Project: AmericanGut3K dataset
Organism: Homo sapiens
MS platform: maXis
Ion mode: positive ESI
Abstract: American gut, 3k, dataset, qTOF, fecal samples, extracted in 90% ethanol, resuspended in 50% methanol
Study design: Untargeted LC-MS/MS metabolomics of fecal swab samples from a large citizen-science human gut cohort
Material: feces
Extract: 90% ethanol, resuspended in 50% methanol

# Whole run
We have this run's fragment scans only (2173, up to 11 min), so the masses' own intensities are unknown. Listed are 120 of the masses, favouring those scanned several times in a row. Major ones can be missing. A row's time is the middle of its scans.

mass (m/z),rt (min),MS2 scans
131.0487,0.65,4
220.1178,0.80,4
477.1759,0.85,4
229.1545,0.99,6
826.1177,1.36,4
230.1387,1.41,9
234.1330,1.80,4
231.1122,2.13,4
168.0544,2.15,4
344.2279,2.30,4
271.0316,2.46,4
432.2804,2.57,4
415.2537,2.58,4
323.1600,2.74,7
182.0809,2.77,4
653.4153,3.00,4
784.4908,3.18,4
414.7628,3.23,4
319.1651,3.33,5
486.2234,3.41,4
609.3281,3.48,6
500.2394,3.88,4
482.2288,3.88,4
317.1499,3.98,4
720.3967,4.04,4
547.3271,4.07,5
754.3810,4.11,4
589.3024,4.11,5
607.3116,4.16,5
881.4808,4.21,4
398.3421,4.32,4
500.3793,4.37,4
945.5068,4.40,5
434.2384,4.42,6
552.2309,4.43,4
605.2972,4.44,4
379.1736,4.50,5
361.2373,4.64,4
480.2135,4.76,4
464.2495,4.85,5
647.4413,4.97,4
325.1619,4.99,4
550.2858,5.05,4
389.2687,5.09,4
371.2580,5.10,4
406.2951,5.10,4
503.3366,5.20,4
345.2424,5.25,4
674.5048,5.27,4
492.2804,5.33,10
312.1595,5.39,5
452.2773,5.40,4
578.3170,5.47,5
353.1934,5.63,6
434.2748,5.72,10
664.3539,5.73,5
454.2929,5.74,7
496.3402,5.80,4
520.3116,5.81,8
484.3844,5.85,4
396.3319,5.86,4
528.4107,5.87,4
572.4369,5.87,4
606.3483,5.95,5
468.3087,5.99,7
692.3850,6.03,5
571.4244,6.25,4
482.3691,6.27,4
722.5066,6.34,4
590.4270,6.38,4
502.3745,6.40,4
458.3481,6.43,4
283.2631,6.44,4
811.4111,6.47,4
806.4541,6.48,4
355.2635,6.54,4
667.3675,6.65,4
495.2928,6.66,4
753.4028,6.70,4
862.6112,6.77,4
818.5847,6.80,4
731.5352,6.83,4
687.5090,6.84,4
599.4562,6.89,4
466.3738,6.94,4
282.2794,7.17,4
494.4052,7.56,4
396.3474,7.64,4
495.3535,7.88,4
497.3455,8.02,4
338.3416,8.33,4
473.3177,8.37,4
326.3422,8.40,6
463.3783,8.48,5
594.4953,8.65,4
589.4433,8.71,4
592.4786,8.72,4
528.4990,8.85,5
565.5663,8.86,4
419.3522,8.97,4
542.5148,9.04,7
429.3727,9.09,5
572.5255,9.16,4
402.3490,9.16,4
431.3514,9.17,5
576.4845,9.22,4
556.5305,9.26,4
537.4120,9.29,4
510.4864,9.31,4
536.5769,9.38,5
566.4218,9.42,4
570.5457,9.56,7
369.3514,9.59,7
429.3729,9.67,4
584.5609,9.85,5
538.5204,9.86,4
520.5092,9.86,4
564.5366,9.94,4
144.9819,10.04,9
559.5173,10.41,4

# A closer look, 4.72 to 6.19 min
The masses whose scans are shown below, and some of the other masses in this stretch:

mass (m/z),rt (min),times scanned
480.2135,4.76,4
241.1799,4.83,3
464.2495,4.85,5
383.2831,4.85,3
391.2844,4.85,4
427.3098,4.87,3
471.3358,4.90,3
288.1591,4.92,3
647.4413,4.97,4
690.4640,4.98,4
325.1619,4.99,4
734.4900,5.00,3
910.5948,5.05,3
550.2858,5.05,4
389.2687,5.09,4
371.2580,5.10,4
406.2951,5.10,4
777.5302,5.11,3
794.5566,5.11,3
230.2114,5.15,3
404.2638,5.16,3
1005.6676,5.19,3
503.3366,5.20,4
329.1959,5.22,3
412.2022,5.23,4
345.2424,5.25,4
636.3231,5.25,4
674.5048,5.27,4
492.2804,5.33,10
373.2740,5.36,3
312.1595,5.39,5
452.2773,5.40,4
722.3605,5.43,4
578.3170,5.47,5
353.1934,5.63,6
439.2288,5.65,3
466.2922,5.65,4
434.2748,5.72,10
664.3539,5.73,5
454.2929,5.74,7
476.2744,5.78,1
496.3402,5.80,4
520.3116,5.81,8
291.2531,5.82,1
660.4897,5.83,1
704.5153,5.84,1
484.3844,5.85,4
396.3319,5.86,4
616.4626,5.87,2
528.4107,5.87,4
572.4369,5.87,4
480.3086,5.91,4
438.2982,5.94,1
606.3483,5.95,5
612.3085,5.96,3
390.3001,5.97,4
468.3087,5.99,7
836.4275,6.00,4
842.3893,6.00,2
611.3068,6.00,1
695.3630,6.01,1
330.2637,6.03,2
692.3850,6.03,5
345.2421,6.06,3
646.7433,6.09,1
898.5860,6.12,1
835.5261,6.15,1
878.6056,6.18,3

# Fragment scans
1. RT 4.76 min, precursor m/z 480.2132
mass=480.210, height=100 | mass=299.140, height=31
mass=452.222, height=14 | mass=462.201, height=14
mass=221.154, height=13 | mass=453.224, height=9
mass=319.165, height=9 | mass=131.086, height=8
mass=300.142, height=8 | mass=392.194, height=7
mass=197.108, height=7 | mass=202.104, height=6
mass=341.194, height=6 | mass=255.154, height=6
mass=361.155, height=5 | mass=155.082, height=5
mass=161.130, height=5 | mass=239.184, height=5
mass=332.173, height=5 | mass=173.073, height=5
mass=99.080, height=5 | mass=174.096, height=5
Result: Best ion formula, uncertain: C26H30N3O6+. This scan alone may not settle the call.

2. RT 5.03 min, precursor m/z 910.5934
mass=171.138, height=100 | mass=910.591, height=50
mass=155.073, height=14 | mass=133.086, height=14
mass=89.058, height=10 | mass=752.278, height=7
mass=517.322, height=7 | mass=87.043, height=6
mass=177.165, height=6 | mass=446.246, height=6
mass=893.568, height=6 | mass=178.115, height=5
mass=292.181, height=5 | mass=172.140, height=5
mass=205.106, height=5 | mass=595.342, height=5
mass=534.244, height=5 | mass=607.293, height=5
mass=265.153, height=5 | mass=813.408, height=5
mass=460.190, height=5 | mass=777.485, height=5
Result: Small ions: 171.138 C10H19O2+, 133.086 C6H13O3+, 87.043 C4H7O2+. No formula scored well. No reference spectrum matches.

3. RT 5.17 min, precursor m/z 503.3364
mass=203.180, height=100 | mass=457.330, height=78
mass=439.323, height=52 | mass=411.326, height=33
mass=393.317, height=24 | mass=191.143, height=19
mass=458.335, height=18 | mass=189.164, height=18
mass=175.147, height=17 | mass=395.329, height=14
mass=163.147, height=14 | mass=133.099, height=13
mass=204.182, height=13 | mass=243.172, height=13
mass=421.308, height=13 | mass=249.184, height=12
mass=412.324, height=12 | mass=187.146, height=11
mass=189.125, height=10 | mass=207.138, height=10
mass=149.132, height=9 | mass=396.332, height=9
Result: [M+H]+ of C30H46O6; probably Medicagenic acid, CC1(C)CCC2(C(=O)O)CCC3(C)C(=CCC4C5(C)CC(O)C(O)C(C)(C(=O)O)C5CCC43C)C2C1 or a near isomer. Confidence 0.74.
Chance of each structure for C30H46O6 [M+H]+:
Medicagenic acid, CC1(C)CCC2(C(=O)O)CCC3(C)C(=CCC4C5(C)CC(O)C(O)C(C)(C(=O)O)C5CCC43C)C2C1 48%
CC1CCC2(C(=O)O)CCC3(C(=O)O)C(=CCC4C5(C)CC(O)C(O)C(C)(C)C5CCC43C)C2C1C 5%
CC1CCC2(C(=O)O)CCC3(C)C(=CCC4C5(C)CC(O)C(O)C(C)(C(=O)O)C5CCC43C)C2C1C (in silico) 3%
something else 44%
Peak formulas, by exact mass:
149.132 C11H17+
163.147 C12H19+
175.147 C13H19+
189.164 C14H21+
191.143 C13H19O+
203.180 C15H23+
207.138 C13H19O2+
249.184 C16H25O2+
395.329 C28H43O+
411.326 C28H43O2+ (C2H4O4 lost)
421.308 C29H41O2+
457.330 C29H45O4+ (CH2O2 lost)

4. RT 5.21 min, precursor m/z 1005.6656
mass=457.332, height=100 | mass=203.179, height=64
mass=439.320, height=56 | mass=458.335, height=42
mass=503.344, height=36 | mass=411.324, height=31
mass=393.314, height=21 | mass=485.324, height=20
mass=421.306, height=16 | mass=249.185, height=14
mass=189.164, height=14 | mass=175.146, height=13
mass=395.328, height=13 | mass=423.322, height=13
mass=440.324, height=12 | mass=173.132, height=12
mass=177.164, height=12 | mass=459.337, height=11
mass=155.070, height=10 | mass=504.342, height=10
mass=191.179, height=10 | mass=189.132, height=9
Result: Elutes with scan 3, and together they fit one molecule, C30H46O6, as [M+H]+ there and [2M+H]+ here. So this ion is probably C60H93O12+.

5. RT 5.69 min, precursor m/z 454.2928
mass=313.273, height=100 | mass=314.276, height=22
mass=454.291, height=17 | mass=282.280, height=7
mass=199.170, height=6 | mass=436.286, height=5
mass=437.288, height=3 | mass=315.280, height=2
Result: Fragments are those of a lysophosphatidylethanolamine. Mass fits LPE 16:0, C21H44NO7P, as [M+H]+.
Peak formulas, by exact mass:
313.273 C19H37O3+
454.291 precursor

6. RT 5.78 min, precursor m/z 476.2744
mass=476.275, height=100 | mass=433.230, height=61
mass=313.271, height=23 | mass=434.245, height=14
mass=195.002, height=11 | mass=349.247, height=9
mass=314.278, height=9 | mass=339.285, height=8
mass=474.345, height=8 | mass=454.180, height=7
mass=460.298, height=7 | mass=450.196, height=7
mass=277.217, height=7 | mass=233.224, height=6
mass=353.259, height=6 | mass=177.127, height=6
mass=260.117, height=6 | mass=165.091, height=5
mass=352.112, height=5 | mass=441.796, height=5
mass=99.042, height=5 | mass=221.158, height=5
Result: Appears at about the same time as scan 5, and the two masses fit one molecule, C21H44NO7P, as [M+H]+ there and [M+Na]+ here. Tentatively the lipid LPE 16:0 (C21H44NO7P, [M+Na]+).

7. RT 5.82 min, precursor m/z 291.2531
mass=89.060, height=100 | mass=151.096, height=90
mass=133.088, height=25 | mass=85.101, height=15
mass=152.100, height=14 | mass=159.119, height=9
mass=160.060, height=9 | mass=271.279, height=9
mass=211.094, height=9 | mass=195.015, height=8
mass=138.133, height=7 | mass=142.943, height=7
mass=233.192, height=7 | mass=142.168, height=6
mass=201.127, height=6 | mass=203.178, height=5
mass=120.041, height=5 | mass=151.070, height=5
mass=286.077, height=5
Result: C16H35O4+; most likely C16H34O4 as [M+H]+. No structure assigned. This scan alone may not settle the call. Confidence 0.91.
Chance of each structure for C16H34O4 [M+H]+:
2-[2-(2-decoxyethoxy)ethoxy]ethanol, CCCCCCCCCCOCCOCCOCCO 44%
2-[2-(2-decan-2-yloxyethoxy)ethoxy]ethanol, CCCCCCCCC(C)OCCOCCOCCO 13%
2-[2-(2-decan-3-yloxyethoxy)ethoxy]ethanol, CCCCCCCC(CC)OCCOCCOCCO 4%
something else 39%
Peak formulas, by exact mass:
85.101 C6H13+
151.096 C6H15O4+
203.178 C15H23+

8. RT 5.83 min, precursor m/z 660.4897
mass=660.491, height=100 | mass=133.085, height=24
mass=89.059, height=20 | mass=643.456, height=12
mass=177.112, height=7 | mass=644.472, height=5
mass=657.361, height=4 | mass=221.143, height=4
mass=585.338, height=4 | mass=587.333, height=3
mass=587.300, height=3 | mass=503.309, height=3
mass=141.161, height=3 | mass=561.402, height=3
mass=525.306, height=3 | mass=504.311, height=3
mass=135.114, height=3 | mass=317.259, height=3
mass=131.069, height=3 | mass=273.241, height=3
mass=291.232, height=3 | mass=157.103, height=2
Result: Best ion formula, uncertain: C32H70NO12+.

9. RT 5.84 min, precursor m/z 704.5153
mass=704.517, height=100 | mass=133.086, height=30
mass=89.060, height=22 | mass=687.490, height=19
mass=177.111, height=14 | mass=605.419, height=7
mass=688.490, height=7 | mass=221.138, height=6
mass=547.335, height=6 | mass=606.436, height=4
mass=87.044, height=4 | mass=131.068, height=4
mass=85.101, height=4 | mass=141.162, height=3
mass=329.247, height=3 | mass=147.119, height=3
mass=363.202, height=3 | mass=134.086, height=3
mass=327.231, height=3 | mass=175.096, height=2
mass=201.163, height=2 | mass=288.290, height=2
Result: C34H74NO13+; most likely C34H70O13 as [M+NH4]+. No structure assigned. Confidence 0.75.
Chance of each structure for C34H70O13 [M+NH4]+:
CCCCCCCCCCOCCOCCOCCOCCOCCOCCOCCOCCOCCOCCOCCOCCO 14%
something else 86%
Peak formulas, by exact mass:
85.101 C6H13+
87.044 C4H7O2+
89.060 C4H9O2+
133.086 C6H13O3+
141.162 C10H21+
175.096 C8H15O4+
177.111 C8H17O4+
201.163 C15H21+
221.138 C10H21O5+
327.231 C22H31O2+
329.247 C22H33O2+
363.202 C17H31O8+
687.490 C34H71O13+ (NH3 lost)
704.517 precursor

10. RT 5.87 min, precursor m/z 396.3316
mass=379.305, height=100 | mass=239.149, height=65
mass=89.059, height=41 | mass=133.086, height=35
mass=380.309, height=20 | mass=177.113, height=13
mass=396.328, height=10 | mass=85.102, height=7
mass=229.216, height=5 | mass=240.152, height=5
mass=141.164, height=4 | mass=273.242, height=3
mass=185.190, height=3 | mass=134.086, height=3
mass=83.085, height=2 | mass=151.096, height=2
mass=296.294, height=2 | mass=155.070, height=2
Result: Tentatively 2-[2-[2-[2-(2-decoxyethoxy)ethoxy]ethoxy]ethoxy]ethanol, CCCCCCCCCCOCCOCCOCCOCCOCCO or a related isomer (C20H42O6, [M+NH4]+). Confidence 0.51.
Chance of each structure for C20H42O6 [M+NH4]+:
2-[2-[2-[2-(2-decoxyethoxy)ethoxy]ethoxy]ethoxy]ethanol, CCCCCCCCCCOCCOCCOCCOCCOCCO 35%
CC(C)CCCCCCCOCCOCCOCCOCCOCCO 11%
CCCCCCC(C)CCOCCOCCOCCOCCOCCO 5%
CCCCC(C)CCCCOCCOCCOCCOCCOCCO 5%
CCCCCCCC(C)COCCOCCOCCOCCOCCO 5%
something else 39%
Peak formulas, by exact mass:
85.102 C6H13+
89.059 C4H9O2+
133.086 C6H13O3+
239.149 C10H23O6+
379.305 C20H43O6+ (NH3 lost)
396.328 precursor

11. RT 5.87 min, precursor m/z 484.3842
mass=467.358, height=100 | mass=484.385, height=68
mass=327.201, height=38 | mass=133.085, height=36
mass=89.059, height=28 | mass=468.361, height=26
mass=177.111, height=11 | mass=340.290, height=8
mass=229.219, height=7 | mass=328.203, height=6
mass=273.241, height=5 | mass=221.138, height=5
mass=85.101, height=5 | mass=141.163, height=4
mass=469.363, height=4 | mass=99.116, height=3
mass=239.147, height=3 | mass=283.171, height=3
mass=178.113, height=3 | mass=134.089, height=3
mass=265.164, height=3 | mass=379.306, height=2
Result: Tentatively CCCCCCCCCCOCCOCCOCCOCCOCCOCCOCCO or a related isomer (C24H50O8, [M+NH4]+). Confidence 0.59.
Peak formulas, by exact mass:
85.101 C6H13+
89.059 C4H9O2+
133.085 C6H13O3+
141.163 C10H21+
177.111 C8H17O4+
221.138 C10H21O5+
327.201 C14H31O8+
467.358 C24H51O8+ (NH3 lost)
484.385 precursor

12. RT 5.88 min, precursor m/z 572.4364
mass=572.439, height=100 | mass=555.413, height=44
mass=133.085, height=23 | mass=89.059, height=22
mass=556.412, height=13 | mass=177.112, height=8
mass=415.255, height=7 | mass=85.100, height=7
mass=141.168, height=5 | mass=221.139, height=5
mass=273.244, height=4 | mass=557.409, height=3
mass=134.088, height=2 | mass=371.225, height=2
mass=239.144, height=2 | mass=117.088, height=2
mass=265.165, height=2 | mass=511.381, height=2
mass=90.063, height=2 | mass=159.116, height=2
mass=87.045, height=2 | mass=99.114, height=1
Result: The ion is C28H62NO10+. This scan alone may not settle the call.

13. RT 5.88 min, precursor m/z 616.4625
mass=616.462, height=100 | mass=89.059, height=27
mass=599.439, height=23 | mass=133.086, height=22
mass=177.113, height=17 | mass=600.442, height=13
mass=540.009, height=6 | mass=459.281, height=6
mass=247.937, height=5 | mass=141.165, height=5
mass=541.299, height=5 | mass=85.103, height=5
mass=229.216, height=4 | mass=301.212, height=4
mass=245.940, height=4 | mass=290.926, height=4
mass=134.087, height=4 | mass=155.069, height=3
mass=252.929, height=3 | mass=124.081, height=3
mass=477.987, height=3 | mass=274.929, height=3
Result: Best ion formula, uncertain: C30H66NO11+. This scan alone may not settle the call.

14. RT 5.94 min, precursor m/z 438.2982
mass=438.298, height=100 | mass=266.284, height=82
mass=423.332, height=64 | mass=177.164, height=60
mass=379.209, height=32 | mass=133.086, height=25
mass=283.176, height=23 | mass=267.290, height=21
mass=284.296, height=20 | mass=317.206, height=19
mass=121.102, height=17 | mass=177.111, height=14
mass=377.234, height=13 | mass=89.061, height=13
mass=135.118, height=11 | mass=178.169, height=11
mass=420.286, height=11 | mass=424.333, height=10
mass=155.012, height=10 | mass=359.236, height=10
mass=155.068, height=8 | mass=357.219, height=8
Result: The ion is C21H45NO6P+. This scan alone may not settle the call.

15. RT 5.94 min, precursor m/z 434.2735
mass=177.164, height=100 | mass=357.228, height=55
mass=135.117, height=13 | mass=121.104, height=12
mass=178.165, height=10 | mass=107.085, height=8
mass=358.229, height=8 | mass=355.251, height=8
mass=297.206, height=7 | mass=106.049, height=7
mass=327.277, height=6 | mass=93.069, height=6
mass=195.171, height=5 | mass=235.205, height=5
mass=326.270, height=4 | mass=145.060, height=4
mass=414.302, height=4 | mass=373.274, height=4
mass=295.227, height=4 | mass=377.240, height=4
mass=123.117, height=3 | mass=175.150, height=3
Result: C21H40NO8+; most likely C21H36O8 as [M+NH4]+. No structure assigned. Confidence 0.95. Class: Carboxylic acids and derivatives.
Chance of each structure for C21H36O8 [M+NH4]+:
[7-acetyloxy-4,4-bis(3-acetyloxypropyl)heptyl] acetate, CC(=O)OCCCC(CCCOC(C)=O)(CCCOC(C)=O)CCCOC(C)=O 16%
[(2S,3S,4R)-2,3,4-triacetyloxytridecyl] acetate, CCCCCCCCCC(OC(C)=O)C(OC(C)=O)C(COC(C)=O)OC(C)=O 11%
something else 73%
Peak formulas, by exact mass:
93.069 C7H9+
107.085 C8H11+
135.117 C10H15+
177.164 C13H21+
235.205 C16H27O+
295.227 C18H31O3+
297.206 C17H29O4+

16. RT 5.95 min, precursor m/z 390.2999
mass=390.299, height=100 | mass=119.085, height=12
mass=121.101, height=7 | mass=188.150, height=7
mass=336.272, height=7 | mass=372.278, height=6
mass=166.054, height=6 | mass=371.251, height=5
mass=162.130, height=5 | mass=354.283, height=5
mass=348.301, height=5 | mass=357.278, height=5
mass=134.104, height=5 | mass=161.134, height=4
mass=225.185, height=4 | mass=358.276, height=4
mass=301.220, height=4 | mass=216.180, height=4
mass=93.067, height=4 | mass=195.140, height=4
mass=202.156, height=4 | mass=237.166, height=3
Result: The ion is C24H40NO3+.

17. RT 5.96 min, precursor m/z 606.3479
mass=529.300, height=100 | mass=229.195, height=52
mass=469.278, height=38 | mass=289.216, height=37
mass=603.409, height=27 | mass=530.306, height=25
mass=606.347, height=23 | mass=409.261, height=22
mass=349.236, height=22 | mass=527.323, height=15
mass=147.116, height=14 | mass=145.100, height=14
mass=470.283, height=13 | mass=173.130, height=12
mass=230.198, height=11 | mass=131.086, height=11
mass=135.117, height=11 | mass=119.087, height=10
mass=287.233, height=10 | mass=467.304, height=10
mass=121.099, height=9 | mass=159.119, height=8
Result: Best ion formula, uncertain: C29H52NO12+. This scan alone may not settle the call. Confidence 0.80.
Peak formulas, by exact mass:
131.086 C10H11+
135.117 C10H15+
145.100 C11H13+
147.116 C11H15+
229.195 C17H25+
289.216 C19H29O2+
349.236 C21H33O4+
409.261 C26H35NO3+•
469.278 C25H41O8+
529.300 C27H45O10+ (C2H7NO2 lost)
606.347 precursor

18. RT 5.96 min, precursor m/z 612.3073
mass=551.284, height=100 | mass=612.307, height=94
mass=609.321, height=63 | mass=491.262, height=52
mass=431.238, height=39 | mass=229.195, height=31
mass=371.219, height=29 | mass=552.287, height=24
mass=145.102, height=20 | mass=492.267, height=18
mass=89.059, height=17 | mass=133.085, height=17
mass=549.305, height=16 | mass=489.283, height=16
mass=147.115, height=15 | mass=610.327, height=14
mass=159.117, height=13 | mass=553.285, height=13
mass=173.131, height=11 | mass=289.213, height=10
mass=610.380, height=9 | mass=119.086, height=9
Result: Best ion formula, uncertain: C29H48NaO12+. What was isolated is the M+1 isotope of that ion. Confidence 0.88.

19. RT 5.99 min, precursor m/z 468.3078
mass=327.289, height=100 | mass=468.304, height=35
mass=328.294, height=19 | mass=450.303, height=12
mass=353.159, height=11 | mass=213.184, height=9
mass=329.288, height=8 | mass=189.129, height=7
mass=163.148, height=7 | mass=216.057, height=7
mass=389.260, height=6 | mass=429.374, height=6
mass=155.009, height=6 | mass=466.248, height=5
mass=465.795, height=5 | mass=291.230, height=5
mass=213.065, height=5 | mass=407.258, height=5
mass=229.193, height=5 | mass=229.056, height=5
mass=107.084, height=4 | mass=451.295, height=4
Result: Level 3: LPE 17:0 | C22H46NO7P | [M+H]+.
Peak formulas, by exact mass:
163.148 C12H19+
213.184 C13H25O2+
291.230 C19H31O2+
327.289 C20H39O3+
468.304 precursor

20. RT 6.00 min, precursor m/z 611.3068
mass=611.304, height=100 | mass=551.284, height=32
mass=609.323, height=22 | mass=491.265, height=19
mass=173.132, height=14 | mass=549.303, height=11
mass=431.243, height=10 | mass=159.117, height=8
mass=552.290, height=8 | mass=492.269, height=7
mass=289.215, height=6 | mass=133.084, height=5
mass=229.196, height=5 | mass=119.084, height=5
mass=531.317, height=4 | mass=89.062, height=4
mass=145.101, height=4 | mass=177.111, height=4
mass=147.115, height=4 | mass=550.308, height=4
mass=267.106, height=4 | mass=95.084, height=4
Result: Mass differences fit C2H4O2 to 551.284, C6H12O6 to 431.243. Small ions: 173.132 C13H17+, 145.101 C11H13+. No formula scored well. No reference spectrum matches.

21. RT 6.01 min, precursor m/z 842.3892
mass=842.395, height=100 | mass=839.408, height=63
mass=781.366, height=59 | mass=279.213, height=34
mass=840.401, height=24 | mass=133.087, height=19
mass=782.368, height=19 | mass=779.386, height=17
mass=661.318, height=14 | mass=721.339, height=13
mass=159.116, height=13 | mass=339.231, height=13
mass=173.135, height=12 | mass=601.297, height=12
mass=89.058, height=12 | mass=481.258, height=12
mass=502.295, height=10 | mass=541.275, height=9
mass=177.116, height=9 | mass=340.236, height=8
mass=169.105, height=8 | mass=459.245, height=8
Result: Best ion formula, uncertain: C41H54N8NaO10+. What was isolated is the M+1 isotope of that ion. Confidence 0.63.

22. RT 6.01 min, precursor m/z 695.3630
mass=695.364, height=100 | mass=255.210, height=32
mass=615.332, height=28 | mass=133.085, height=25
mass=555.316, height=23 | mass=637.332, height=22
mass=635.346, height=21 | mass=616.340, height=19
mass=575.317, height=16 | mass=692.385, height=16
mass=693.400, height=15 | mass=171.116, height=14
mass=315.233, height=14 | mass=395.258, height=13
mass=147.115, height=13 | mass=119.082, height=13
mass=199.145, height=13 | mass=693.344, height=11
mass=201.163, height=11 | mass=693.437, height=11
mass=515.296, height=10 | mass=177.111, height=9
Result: Best ion formula, uncertain: C36H55O13+. This scan alone may not settle the call.

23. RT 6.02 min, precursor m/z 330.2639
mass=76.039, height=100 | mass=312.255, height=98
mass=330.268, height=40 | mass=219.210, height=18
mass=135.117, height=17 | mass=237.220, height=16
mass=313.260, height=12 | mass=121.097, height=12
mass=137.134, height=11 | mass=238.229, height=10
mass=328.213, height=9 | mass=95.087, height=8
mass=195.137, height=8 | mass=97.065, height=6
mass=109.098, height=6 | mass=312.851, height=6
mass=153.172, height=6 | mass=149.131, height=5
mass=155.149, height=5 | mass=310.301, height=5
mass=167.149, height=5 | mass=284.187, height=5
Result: The ion is C18H36NO4+. This scan alone may not settle the call.

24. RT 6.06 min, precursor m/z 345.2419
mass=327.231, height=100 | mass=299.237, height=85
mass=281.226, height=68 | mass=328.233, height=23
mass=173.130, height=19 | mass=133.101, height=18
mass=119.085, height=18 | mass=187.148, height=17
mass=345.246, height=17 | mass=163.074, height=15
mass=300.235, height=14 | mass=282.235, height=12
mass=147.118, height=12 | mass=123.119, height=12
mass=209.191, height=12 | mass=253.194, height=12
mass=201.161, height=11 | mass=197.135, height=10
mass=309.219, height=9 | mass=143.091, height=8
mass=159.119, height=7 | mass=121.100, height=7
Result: The ion is C22H33O3+. Confidence 1.00.
Peak formulas, by exact mass:
119.085 C9H11+
133.101 C10H13+
163.074 C10H11O2+
187.148 C14H19+
253.194 C19H25+ (C3H8O3 lost)
281.226 C21H29+ (CH2O2 + H2O lost)
282.235 C21H30+•
299.237 C21H31O+ (CH2O2 lost)
327.231 C22H31O2+ (H2O lost)
345.246 precursor

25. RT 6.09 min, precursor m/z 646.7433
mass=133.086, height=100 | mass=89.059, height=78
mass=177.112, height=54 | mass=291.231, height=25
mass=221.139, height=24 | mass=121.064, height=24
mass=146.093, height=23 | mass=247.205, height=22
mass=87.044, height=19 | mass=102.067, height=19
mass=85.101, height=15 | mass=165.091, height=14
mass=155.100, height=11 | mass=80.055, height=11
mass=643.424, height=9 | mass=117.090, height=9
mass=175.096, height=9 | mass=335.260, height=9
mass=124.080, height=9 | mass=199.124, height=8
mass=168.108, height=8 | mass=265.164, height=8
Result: Small ions: 133.086 C6H13O3+, 121.064 C8H9O+, 89.059 C4H9O2+, 87.044 C4H7O2+, 85.101 C6H13+. Often a marker: 133.086 (polyethylene glycol unit), 89.059 (polyethylene glycol unit); isomers are possible. No formula scored well. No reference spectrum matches.

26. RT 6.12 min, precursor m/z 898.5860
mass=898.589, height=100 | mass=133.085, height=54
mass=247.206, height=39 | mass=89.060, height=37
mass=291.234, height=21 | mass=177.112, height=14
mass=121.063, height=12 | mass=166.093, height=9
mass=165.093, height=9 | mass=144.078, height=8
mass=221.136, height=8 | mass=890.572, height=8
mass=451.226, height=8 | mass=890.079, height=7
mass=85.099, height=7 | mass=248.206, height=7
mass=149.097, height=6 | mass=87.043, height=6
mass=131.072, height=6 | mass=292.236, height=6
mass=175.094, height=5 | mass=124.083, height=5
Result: Small ions: 89.060 C4H9O2+, 87.043 C4H7O2+. Often a marker: 89.060 (polyethylene glycol unit); isomers are possible. No formula scored well. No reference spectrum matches.

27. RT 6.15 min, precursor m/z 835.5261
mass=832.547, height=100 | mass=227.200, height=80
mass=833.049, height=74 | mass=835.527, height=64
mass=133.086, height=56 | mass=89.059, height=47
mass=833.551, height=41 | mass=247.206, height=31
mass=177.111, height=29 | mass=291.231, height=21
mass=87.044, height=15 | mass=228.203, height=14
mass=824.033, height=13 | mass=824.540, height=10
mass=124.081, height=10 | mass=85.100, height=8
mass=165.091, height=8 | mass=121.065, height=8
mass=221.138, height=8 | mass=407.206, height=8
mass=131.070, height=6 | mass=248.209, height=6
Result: Small ions: 165.091 C10H13O2+, 133.086 C6H13O3+, 89.059 C4H9O2+, 87.044 C4H7O2+. Often a marker: 133.086 (polyethylene glycol unit), 89.059 (polyethylene glycol unit); isomers are possible. No formula scored well. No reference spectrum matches.

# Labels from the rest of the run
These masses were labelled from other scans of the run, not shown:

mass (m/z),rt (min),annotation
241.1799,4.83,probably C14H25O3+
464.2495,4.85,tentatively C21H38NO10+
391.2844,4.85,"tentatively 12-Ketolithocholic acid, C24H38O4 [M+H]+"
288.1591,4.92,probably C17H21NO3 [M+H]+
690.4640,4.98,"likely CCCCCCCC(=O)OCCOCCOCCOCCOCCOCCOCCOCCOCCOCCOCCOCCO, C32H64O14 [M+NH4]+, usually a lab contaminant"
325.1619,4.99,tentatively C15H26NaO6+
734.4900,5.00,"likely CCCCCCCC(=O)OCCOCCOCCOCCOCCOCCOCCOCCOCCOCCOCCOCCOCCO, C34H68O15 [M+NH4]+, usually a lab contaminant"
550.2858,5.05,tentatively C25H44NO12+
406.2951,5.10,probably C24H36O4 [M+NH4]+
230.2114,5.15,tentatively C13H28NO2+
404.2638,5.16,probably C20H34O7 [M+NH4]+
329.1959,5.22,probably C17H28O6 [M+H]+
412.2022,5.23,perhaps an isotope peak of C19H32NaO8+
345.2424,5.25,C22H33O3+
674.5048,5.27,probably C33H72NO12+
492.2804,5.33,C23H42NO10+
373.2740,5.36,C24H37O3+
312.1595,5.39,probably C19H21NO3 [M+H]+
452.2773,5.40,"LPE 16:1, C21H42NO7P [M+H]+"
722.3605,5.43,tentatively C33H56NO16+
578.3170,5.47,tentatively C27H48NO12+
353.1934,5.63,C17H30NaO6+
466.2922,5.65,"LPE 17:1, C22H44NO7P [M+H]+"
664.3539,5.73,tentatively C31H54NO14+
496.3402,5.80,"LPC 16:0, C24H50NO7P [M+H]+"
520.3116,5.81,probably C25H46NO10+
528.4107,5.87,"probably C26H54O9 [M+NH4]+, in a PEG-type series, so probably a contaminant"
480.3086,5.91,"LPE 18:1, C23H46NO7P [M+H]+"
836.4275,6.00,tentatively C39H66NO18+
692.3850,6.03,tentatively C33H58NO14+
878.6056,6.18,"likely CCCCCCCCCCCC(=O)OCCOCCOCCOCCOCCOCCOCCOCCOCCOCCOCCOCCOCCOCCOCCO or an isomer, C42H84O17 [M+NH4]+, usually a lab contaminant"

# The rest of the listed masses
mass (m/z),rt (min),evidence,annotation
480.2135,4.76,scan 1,tentatively C26H30N3O6+
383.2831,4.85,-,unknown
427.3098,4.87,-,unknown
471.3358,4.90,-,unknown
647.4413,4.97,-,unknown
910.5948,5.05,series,"likely a PEG-type polymer or detergent, in a series 44.026 Da apart in neutral mass"
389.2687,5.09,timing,probably [M+H]+ of the molecule that gives 406.2951 (C24H36O4)
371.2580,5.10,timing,probably [M+H-H2O]+ of the molecule that gives 406.2951 (C24H36O4)
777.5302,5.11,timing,probably [2M+H]+ of the molecule that gives 406.2951 (C24H36O4)
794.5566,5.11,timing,probably [2M+NH4]+ of the molecule that gives 406.2951 (C24H36O4)
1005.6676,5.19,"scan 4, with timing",probably [2M+H]+ of the molecule that gives 503.3366 (likely Medicagenic acid or an isomer)
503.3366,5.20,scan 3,"likely Medicagenic acid or an isomer, C30H46O6 [M+H]+"
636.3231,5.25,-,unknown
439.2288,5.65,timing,probably [M+Na]+ of the molecule that gives 434.2748 (C21H36O8)
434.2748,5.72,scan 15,probably C21H36O8 [M+NH4]+
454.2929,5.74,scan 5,"LPE 16:0, C21H44NO7P [M+H]+"
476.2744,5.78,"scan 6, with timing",probably [M+Na]+ of the molecule that gives 454.2929 (LPE 16:0)
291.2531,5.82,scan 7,probably C16H34O4 [M+H]+
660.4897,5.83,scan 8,"tentatively C32H70NO12+, in a PEG-type series, so probably a contaminant"
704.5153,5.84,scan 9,"probably C34H70O13 [M+NH4]+, in a PEG-type series, so probably a contaminant"
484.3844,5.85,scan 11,"tentatively CCCCCCCCCCOCCOCCOCCOCCOCCOCCOCCO or an isomer, C24H50O8 [M+NH4]+, usually a lab contaminant"
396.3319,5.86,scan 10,"tentatively 2-[2-[2-[2-(2-decoxyethoxy)ethoxy]ethoxy]ethoxy]ethanol or an isomer, C20H42O6 [M+NH4]+, usually a lab contaminant"
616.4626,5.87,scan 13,"tentatively C30H66NO11+, in a PEG-type series, so probably a contaminant"
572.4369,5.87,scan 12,"probably C28H62NO10+, in a PEG-type series, so probably a contaminant"
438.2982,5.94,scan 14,probably C21H45NO6P+
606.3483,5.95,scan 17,tentatively C29H52NO12+
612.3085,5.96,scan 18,perhaps an isotope peak of C29H48NaO12+
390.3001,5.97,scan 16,probably C24H40NO3+
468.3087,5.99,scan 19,"LPE 17:0, C22H46NO7P [M+H]+"
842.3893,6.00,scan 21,perhaps an isotope peak of C41H54N8NaO10+
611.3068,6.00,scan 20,unknown
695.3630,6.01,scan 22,tentatively C36H55O13+
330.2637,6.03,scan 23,probably C18H36NO4+
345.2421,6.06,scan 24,C22H33O3+
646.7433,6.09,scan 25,unknown
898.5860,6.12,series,"likely a PEG-type polymer or detergent, in a series 44.026 Da apart in neutral mass"
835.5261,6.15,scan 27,unknown

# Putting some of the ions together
- At 5.10 min, 5 masses probably come from one molecule, C24H36O4: 406.2951 [M+NH4]+, 389.2687 [M+H]+, 371.2580 [M+H-H2O]+, 777.5302 [2M+H]+ and 794.5566 [2M+NH4]+.
- At 5.20 min, 2 masses probably come from one molecule, likely Medicagenic acid or an isomer (C30H46O6): 503.3366 [M+H]+ and 1005.6676 [2M+H]+.
- At 5.72 min, 2 masses probably come from one molecule, C21H36O8: 434.2748 [M+NH4]+ and 439.2288 [M+Na]+.
- At 5.74 min, 2 masses probably come from one molecule, LPE 16:0 (C21H44NO7P): 454.2929 [M+H]+ and 476.2744 [M+Na]+.